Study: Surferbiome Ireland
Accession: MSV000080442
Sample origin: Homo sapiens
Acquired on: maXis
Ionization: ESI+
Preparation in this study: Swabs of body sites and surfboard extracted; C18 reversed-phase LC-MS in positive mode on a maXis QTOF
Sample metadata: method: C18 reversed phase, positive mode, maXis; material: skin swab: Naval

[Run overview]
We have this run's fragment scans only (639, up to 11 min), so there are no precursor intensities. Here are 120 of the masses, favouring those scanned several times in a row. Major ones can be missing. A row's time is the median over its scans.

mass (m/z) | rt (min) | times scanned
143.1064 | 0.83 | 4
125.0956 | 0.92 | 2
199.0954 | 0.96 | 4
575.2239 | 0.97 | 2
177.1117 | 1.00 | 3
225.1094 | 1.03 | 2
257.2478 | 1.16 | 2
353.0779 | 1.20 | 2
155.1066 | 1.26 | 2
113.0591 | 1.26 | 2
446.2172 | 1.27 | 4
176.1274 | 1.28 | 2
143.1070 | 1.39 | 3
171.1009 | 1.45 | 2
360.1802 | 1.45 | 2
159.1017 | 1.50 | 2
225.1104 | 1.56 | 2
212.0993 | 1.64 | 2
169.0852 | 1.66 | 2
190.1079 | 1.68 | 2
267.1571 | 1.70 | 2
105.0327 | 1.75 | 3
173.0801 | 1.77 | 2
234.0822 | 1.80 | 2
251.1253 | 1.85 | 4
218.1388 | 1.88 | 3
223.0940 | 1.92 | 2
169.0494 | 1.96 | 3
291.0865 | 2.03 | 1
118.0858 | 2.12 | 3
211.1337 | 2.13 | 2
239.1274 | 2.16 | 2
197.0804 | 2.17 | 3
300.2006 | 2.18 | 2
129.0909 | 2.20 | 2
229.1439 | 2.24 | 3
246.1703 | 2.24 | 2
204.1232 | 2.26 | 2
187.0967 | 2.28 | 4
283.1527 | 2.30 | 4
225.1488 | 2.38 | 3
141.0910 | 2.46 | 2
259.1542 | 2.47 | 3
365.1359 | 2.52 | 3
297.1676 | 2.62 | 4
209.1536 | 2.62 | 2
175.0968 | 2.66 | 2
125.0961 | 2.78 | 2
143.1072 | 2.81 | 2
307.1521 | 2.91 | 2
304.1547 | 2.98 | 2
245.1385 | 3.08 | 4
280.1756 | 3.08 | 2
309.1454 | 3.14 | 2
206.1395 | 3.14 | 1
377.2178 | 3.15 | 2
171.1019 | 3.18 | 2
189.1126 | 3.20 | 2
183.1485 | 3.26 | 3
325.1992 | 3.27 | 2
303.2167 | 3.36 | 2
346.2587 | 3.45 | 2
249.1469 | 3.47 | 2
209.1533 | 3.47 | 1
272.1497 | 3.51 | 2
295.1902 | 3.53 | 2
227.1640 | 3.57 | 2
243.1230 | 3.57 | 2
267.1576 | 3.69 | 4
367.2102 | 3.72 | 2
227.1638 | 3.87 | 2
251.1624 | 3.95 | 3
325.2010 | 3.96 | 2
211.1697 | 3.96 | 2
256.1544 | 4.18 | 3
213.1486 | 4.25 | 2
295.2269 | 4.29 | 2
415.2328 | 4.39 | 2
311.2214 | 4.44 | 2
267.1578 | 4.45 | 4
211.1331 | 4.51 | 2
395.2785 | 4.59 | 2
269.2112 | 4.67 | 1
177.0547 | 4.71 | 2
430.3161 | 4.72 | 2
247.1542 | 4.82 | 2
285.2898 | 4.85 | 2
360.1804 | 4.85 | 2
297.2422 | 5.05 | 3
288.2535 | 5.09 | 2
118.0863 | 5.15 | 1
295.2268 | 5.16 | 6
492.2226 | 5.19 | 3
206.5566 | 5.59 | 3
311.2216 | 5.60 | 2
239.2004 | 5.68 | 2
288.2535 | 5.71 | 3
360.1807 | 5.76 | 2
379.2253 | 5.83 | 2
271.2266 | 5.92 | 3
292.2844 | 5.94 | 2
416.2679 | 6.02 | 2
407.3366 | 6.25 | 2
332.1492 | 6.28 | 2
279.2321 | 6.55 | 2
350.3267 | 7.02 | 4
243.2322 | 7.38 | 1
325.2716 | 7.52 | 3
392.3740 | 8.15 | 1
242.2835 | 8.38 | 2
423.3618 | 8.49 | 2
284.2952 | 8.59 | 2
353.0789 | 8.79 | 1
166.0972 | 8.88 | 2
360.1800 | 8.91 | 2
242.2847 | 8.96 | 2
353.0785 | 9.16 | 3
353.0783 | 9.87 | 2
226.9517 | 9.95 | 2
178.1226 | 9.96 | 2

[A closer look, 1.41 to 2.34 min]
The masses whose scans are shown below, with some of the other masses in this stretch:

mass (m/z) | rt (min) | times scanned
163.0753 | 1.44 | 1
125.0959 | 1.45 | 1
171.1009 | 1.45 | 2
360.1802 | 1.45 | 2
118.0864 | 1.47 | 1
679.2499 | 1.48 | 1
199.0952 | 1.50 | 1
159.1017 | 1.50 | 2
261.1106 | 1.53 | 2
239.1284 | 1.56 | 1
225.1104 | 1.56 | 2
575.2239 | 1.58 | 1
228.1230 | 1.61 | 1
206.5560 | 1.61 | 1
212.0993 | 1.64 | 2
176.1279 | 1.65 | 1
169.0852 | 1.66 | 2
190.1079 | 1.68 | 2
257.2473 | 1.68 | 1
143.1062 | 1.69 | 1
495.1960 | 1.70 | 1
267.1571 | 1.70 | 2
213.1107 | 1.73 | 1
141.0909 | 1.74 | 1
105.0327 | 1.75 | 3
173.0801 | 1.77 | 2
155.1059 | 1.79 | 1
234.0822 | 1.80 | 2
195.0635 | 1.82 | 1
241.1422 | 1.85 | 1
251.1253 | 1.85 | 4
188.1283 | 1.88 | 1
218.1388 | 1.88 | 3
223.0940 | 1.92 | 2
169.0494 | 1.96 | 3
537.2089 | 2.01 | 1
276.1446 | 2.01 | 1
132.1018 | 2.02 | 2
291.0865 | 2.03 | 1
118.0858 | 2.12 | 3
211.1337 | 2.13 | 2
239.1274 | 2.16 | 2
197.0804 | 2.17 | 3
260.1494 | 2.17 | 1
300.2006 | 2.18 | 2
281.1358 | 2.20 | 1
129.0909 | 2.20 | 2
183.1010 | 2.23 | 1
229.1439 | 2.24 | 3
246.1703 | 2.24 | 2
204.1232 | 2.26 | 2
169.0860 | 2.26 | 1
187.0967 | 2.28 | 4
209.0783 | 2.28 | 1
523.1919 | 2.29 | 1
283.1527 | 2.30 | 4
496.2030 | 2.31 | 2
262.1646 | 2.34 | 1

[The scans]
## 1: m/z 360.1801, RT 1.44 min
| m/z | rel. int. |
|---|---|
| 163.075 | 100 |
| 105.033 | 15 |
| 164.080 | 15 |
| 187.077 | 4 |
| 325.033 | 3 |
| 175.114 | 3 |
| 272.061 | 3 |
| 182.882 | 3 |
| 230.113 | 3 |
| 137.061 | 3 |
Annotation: Composition C20H26NO5+; not identified further. This scan alone may not settle the call. Confidence 0.96.
Peaks:
- 163.075 C10H11O2+
- 105.033 C7H5O+

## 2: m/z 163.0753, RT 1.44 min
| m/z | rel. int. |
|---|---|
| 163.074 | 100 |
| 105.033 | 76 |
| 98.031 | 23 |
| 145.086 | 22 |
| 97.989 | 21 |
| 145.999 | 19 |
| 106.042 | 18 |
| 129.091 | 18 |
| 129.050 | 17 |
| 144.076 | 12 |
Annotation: C10H11O2+; most likely C10H10O2 as [M+H]+. No structure assigned.

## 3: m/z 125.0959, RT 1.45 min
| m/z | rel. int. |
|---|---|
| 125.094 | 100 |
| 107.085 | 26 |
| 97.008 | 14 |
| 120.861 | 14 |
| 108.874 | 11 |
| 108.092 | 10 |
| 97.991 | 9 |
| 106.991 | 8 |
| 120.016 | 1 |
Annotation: Mass differences fit H2O to 107.085. Small ions: 107.085 C8H11+. Formula: undetermined. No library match.

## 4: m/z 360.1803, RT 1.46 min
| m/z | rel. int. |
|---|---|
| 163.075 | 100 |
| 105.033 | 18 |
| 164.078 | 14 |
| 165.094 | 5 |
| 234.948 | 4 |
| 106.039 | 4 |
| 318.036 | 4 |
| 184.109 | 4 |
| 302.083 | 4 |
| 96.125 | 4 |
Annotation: Composition C20H26NO5+; not identified further. This scan alone may not settle the call. Confidence 0.96.
Peaks:
- 163.075 C10H11O2+
- 105.033 C7H5O+

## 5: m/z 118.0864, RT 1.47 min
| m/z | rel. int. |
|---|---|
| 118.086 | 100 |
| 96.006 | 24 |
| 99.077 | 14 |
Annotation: Composition C5H12NO2+; not identified further.

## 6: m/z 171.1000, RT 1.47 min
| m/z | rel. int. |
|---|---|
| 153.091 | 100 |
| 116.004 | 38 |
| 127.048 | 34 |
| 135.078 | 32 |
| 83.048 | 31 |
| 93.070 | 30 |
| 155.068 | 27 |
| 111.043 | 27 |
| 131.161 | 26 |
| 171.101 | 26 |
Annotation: Mass differences fit 2 H2O to 135.078. Formula: undetermined. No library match.

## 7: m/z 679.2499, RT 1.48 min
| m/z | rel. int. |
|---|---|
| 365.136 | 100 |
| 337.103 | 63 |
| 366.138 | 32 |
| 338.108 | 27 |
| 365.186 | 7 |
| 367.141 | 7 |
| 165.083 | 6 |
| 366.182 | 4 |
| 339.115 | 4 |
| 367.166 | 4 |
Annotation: Tentative formulas, best first: C33H40N2NaO12+ 0.09. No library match.

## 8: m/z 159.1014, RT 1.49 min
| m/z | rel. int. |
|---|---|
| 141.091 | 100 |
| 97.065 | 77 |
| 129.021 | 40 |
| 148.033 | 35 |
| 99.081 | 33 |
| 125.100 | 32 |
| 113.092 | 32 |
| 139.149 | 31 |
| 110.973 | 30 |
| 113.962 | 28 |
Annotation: Composition C8H15O3+; not identified further. Some main peaks are unassigned, so the spectrum may be mixed.

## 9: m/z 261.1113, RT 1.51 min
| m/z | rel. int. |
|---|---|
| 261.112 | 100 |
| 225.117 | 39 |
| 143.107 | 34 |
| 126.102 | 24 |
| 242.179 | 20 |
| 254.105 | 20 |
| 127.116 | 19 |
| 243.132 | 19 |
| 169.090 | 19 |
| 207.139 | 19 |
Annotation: Tentative composition C13H18NaO4+. This scan alone may not settle the call. Some main peaks are unassigned, so the spectrum may be mixed.

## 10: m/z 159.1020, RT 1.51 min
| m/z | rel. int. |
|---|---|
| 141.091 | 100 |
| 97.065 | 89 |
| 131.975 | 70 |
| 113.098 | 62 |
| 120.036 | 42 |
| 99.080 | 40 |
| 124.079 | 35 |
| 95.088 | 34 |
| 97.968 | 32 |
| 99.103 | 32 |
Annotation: Composition C8H15O3+; not identified further.

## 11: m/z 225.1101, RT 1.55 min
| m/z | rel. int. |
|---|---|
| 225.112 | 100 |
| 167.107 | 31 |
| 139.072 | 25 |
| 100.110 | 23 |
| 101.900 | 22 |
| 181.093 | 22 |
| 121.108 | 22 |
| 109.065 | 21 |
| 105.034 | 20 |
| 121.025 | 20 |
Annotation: Formula: undetermined. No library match.

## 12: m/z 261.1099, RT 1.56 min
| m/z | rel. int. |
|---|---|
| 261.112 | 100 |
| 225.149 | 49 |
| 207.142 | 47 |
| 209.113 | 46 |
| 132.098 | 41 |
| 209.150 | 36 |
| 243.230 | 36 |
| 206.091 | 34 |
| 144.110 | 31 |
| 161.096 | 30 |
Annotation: Formula: undetermined. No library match.

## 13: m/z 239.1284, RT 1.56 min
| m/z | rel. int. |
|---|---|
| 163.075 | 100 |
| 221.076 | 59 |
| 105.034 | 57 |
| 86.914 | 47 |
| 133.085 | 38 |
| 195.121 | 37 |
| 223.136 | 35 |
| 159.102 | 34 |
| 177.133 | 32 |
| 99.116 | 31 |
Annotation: C13H19O4+; most likely C13H18O4 as [M+H]+. No structure assigned.

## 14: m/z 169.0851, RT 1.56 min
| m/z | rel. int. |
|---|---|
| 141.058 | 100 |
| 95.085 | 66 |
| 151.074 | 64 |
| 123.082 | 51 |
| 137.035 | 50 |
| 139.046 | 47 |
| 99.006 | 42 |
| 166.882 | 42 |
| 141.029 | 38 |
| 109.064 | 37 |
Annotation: Composition C9H13O3+; not identified further. This scan alone may not settle the call.

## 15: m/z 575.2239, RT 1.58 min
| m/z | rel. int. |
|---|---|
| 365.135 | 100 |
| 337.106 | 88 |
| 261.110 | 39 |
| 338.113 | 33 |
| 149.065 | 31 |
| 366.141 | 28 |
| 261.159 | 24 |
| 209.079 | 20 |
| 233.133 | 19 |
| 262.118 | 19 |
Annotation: Tentative composition C31H36NaO9+. This scan alone may not settle the call. Confidence 0.59.
Peaks:
- 365.135 C20H22NaO5+
- 262.118 C13H19NaO4+•
- 261.110 C13H18NaO4+
- 233.133 C18H17+
- 209.079 C9H14NaO4+

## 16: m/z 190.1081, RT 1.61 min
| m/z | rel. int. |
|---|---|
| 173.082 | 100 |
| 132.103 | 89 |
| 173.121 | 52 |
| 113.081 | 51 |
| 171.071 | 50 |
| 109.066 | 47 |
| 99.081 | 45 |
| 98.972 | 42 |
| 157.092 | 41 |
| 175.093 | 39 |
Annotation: Composition C8H16NO4+; not identified further. Some main peaks are unassigned, so the spectrum may be mixed.

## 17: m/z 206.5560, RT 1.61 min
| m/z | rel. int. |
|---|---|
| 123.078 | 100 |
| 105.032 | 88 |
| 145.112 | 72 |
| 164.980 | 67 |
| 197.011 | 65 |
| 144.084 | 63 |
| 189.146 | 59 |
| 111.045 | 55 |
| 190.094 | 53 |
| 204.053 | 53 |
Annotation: Formula: undetermined. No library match.

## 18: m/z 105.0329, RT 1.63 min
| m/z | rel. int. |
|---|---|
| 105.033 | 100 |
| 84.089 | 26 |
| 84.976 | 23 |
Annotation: Tentative composition C7H5O+. May be an in-source fragment.

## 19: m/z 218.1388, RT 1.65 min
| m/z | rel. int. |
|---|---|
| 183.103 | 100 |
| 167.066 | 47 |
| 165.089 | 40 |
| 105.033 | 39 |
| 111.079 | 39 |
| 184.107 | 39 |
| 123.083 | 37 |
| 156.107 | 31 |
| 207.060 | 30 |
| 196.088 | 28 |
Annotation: Composition C10H20NO4+; not identified further. Some main peaks are unassigned, so the spectrum may be mixed.

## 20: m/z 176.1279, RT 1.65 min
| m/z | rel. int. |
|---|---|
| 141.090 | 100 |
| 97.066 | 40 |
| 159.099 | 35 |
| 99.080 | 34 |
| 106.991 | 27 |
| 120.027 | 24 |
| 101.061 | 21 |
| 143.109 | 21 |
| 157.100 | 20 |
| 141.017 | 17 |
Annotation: Tentative composition C8H18NO3+.

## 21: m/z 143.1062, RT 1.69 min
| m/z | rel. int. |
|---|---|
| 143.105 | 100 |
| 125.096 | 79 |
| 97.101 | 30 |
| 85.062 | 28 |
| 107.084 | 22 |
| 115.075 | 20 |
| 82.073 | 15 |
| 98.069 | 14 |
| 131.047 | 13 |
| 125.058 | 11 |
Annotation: Composition C8H15O2+; not identified further. This scan alone may not settle the call.

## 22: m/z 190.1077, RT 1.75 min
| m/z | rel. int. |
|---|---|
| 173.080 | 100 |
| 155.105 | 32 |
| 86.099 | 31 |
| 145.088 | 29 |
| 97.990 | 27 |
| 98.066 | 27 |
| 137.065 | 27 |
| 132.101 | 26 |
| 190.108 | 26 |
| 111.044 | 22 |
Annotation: Tentative composition C8H16NO4+.

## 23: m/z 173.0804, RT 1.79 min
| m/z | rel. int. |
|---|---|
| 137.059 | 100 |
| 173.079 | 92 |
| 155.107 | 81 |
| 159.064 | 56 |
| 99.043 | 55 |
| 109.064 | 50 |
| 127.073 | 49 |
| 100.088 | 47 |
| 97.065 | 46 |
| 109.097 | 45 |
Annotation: Mass differences fit 2 H2O to 137.059, CH2O2 + H2O to 109.064. Formula: undetermined. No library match.

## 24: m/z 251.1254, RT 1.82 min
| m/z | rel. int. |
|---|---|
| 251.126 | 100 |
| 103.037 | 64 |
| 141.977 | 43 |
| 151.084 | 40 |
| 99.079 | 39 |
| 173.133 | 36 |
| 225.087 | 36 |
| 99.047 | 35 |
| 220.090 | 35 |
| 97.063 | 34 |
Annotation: Tentative composition C12H20NaO4+. This scan alone may not settle the call. Some main peaks are unassigned, so the spectrum may be mixed.

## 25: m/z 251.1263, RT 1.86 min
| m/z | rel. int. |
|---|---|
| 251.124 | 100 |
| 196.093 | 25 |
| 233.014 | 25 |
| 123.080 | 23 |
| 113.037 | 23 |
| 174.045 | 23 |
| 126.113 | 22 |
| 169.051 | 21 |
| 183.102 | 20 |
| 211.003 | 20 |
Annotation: Tentative composition C12H20NaO4+. This scan alone may not settle the call. Some main peaks are unassigned, so the spectrum may be mixed.

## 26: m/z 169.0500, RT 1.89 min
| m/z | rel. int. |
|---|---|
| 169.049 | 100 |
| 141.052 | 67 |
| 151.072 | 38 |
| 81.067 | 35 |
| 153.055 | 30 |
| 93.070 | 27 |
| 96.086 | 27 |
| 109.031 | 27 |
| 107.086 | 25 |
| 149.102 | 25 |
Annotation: Tentative composition C8H9O4+. Some main peaks are unassigned, so the spectrum may be mixed.

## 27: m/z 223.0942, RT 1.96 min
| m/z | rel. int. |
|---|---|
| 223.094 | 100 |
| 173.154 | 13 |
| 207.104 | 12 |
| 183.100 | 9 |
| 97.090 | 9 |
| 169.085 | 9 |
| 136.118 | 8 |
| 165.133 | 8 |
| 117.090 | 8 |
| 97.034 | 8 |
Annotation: Tentative composition C10H16NaO4+. This scan alone may not settle the call.

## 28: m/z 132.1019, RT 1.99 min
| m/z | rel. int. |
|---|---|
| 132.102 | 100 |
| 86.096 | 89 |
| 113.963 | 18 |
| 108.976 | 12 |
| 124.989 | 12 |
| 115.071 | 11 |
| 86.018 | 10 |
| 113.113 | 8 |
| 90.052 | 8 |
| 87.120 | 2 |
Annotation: C6H14NO2+; most likely C6H13NO2 as [M+H]+. No structure assigned. Confidence 0.92. Likely class: Carboxylic acids and derivatives. This scan alone may not settle the call.
Candidates for C6H13NO2 [M+H]+, with the chance of each:
- Leucine, CC(C)CC(N)C(=O)O: 41%
- Isoleucine, CCC(C)C(N)C(=O)O: 9%
- something else: 50%
Peaks:
- 132.102 C6H14NO2+ (precursor)
- 86.096 C5H12N+ (loss of CH2O2)

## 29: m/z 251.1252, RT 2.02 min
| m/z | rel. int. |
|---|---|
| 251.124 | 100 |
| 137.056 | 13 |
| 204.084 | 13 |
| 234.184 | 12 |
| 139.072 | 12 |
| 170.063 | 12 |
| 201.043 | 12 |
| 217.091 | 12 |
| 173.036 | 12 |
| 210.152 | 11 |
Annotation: Tentative composition C12H20NaO4+. Another ion of the same compound would help confirm this.

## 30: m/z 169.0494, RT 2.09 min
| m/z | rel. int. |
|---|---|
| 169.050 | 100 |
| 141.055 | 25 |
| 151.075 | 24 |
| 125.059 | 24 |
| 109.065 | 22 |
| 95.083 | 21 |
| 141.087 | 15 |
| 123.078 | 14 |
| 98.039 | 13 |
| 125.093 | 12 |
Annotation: Tentative composition C8H9O4+.

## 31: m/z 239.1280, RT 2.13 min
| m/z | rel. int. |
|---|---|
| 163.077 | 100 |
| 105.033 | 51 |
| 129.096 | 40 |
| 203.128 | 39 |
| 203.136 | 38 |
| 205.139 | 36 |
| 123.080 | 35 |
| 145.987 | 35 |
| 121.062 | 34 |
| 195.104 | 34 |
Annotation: Mass differences fit H2S to 205.139. Formula: undetermined. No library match.

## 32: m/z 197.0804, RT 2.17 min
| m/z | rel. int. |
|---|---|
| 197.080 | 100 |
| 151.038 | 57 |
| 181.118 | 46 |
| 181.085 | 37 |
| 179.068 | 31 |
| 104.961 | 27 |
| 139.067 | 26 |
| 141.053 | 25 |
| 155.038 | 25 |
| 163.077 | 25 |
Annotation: Tentative composition C10H13O4+. Some main peaks are unassigned, so the spectrum may be mixed.

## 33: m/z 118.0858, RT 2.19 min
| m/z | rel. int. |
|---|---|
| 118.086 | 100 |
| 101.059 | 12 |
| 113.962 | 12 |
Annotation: Tentative composition C5H12NO2+. This scan alone may not settle the call. Confidence 0.67.
Peaks:
- 118.086 C5H12NO2+ (precursor)
- 101.059 C5H9O2+ (loss of NH3)

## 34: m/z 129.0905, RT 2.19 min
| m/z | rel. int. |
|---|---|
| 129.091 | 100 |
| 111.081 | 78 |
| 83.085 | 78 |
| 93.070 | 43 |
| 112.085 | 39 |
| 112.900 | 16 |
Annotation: C7H13O2+; most likely C7H12O2 as [M+H]+. No structure assigned. This scan alone may not settle the call. Confidence 0.77.
Candidates for C7H12O2 [M+H]+, with the chance of each:
- Cyclohexanecarboxylic acid, O=C(O)C1CCCCC1: 12%
- something else: 88%
Peaks:
- 129.091 C7H13O2+ (precursor)
- 111.081 C7H11O+ (loss of H2O)
- 93.070 C7H9+ (loss of 2 H2O)
- 83.085 C6H11+ (loss of CH2O2)

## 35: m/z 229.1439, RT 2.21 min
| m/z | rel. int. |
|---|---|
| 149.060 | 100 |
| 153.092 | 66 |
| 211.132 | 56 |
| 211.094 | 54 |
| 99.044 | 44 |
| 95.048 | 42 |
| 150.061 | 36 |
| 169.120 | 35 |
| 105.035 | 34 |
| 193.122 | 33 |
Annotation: C12H21O4+; most likely C12H20O4 as [M+H]+. No structure assigned.

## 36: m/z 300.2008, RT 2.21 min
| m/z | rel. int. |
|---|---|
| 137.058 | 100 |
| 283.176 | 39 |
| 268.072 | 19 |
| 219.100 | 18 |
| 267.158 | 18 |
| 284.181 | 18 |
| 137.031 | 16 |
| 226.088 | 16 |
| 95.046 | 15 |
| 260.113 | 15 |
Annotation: Tentative composition C12H30NO7+. This spectrum alone may not be enough to confirm it. Some main peaks are unassigned, so the spectrum may be mixed.

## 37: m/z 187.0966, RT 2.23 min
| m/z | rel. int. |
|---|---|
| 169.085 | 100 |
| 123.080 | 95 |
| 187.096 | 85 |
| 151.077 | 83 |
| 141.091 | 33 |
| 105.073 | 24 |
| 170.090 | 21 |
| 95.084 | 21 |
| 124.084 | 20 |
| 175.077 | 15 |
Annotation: C9H15O4+; most likely C9H14O4 as [M+H]+. No structure assigned.

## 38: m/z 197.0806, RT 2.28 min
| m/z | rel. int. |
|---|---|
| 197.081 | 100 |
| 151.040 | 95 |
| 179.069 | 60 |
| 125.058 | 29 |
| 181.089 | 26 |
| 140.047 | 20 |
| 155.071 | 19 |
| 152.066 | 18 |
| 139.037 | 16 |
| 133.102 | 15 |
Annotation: Composition C10H13O4+; not identified further. This scan alone may not settle the call.

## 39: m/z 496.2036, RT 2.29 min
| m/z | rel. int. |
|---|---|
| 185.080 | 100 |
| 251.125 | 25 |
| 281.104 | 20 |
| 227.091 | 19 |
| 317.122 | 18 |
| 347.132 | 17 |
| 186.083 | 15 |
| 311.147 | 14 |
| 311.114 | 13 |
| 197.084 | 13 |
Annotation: C20H34NO13+; most likely C20H30O13 as [M+NH4]+. No structure assigned. Confidence 0.98.
Candidates for C20H30O13 [M+NH4]+, with the chance of each:
- COc1cc(OC2OC(COC3OCC(O)C(O)C3O)C(O)C(O)C2O)cc(OC)c1OC: 18%
- COc1cc(OC2OC(COC3OC(CO)C(O)C3O)C(O)C(O)C2O)cc(OC)c1OC: 12%
- Kelampayoside A, COc1cc(OC2OC(COC3OCC(O)(CO)C3O)C(O)C(O)C2O)cc(OC)c1OC: 5%
- something else: 65%
Peaks:
- 347.132 C15H23O9+
- 317.122 C14H21O8+
- 311.147 C16H23O6+
- 227.091 C11H15O5+
- 197.084 C13H11NO+•
- 185.080 C9H13O4+

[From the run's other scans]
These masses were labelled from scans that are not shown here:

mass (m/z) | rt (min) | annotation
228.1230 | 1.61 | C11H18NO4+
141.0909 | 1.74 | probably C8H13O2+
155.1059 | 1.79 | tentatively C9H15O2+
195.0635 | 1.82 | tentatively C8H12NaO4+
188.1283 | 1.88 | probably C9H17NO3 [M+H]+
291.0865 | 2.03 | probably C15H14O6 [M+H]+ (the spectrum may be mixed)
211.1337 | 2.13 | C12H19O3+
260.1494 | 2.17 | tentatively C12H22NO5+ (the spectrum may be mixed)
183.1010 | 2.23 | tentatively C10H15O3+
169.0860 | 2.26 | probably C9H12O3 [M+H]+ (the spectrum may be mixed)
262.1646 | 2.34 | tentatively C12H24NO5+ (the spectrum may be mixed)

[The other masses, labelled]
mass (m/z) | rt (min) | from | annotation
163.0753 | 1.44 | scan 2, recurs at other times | probably C10H10O2 [M+H]+ (perhaps background, or a peak's tail)
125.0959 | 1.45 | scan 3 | unknown
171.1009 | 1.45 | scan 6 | unknown
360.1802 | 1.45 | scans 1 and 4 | probably C20H26NO5+
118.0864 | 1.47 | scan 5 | probably C5H12NO2+
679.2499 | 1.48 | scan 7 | unknown
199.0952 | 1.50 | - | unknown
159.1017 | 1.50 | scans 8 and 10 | probably C8H15O3+ (the spectrum may be mixed)
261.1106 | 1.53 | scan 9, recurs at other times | tentatively C13H18NaO4+ (the spectrum may be mixed) (perhaps background, or a peak's tail)
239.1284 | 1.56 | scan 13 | probably C13H18O4 [M+H]+
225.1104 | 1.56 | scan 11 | unknown
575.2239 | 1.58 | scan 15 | tentatively C31H36NaO9+
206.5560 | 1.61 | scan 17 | unknown
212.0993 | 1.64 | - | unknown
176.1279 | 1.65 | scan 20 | tentatively C8H18NO3+
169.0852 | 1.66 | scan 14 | probably C9H13O3+
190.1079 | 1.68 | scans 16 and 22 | probably C8H16NO4+ (the spectrum may be mixed)
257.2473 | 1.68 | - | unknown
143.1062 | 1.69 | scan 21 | probably C8H15O2+
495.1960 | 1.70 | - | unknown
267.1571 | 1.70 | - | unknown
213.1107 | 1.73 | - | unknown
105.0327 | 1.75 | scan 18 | tentatively C7H5O+
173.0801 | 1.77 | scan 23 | unknown
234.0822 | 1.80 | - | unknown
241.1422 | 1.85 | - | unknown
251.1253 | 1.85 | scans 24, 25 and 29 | tentatively C12H20NaO4+ (the spectrum may be mixed)
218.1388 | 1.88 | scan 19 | probably C10H20NO4+ (the spectrum may be mixed)
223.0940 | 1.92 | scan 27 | tentatively C10H16NaO4+
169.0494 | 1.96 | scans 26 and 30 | tentatively C8H9O4+ (the spectrum may be mixed)
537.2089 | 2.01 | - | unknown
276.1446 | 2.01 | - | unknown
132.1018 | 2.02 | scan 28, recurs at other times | probably C6H13NO2 [M+H]+ (perhaps background, or a peak's tail)
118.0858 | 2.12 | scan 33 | tentatively C5H12NO2+
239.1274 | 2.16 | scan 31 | unknown
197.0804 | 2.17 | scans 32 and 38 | tentatively C10H13O4+ (the spectrum may be mixed)
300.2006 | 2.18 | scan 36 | tentatively C12H30NO7+ (the spectrum may be mixed)
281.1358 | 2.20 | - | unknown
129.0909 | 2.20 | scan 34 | probably C7H12O2 [M+H]+
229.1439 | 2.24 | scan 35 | probably C12H20O4 [M+H]+
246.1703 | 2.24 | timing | probably [M+NH4]+ of the molecule that gives 229.1439 (C12H20O4)
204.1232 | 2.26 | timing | probably [M+NH4]+ of the molecule that gives 187.0967 (C9H14O4)
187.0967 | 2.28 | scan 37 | probably C9H14O4 [M+H]+
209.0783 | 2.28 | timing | probably [M+Na]+ of the molecule that gives 187.0967 (C9H14O4)
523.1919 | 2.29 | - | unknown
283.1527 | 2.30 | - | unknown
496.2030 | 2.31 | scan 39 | probably C20H30O13 [M+NH4]+

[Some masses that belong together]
- At 2.24 min, 2 masses probably come from one molecule, C12H20O4: 229.1439 [M+H]+ and 246.1703 [M+NH4]+.
- At 2.28 min, 3 masses probably come from one molecule, C9H14O4: 187.0967 [M+H]+, 209.0783 [M+Na]+ and 204.1232 [M+NH4]+.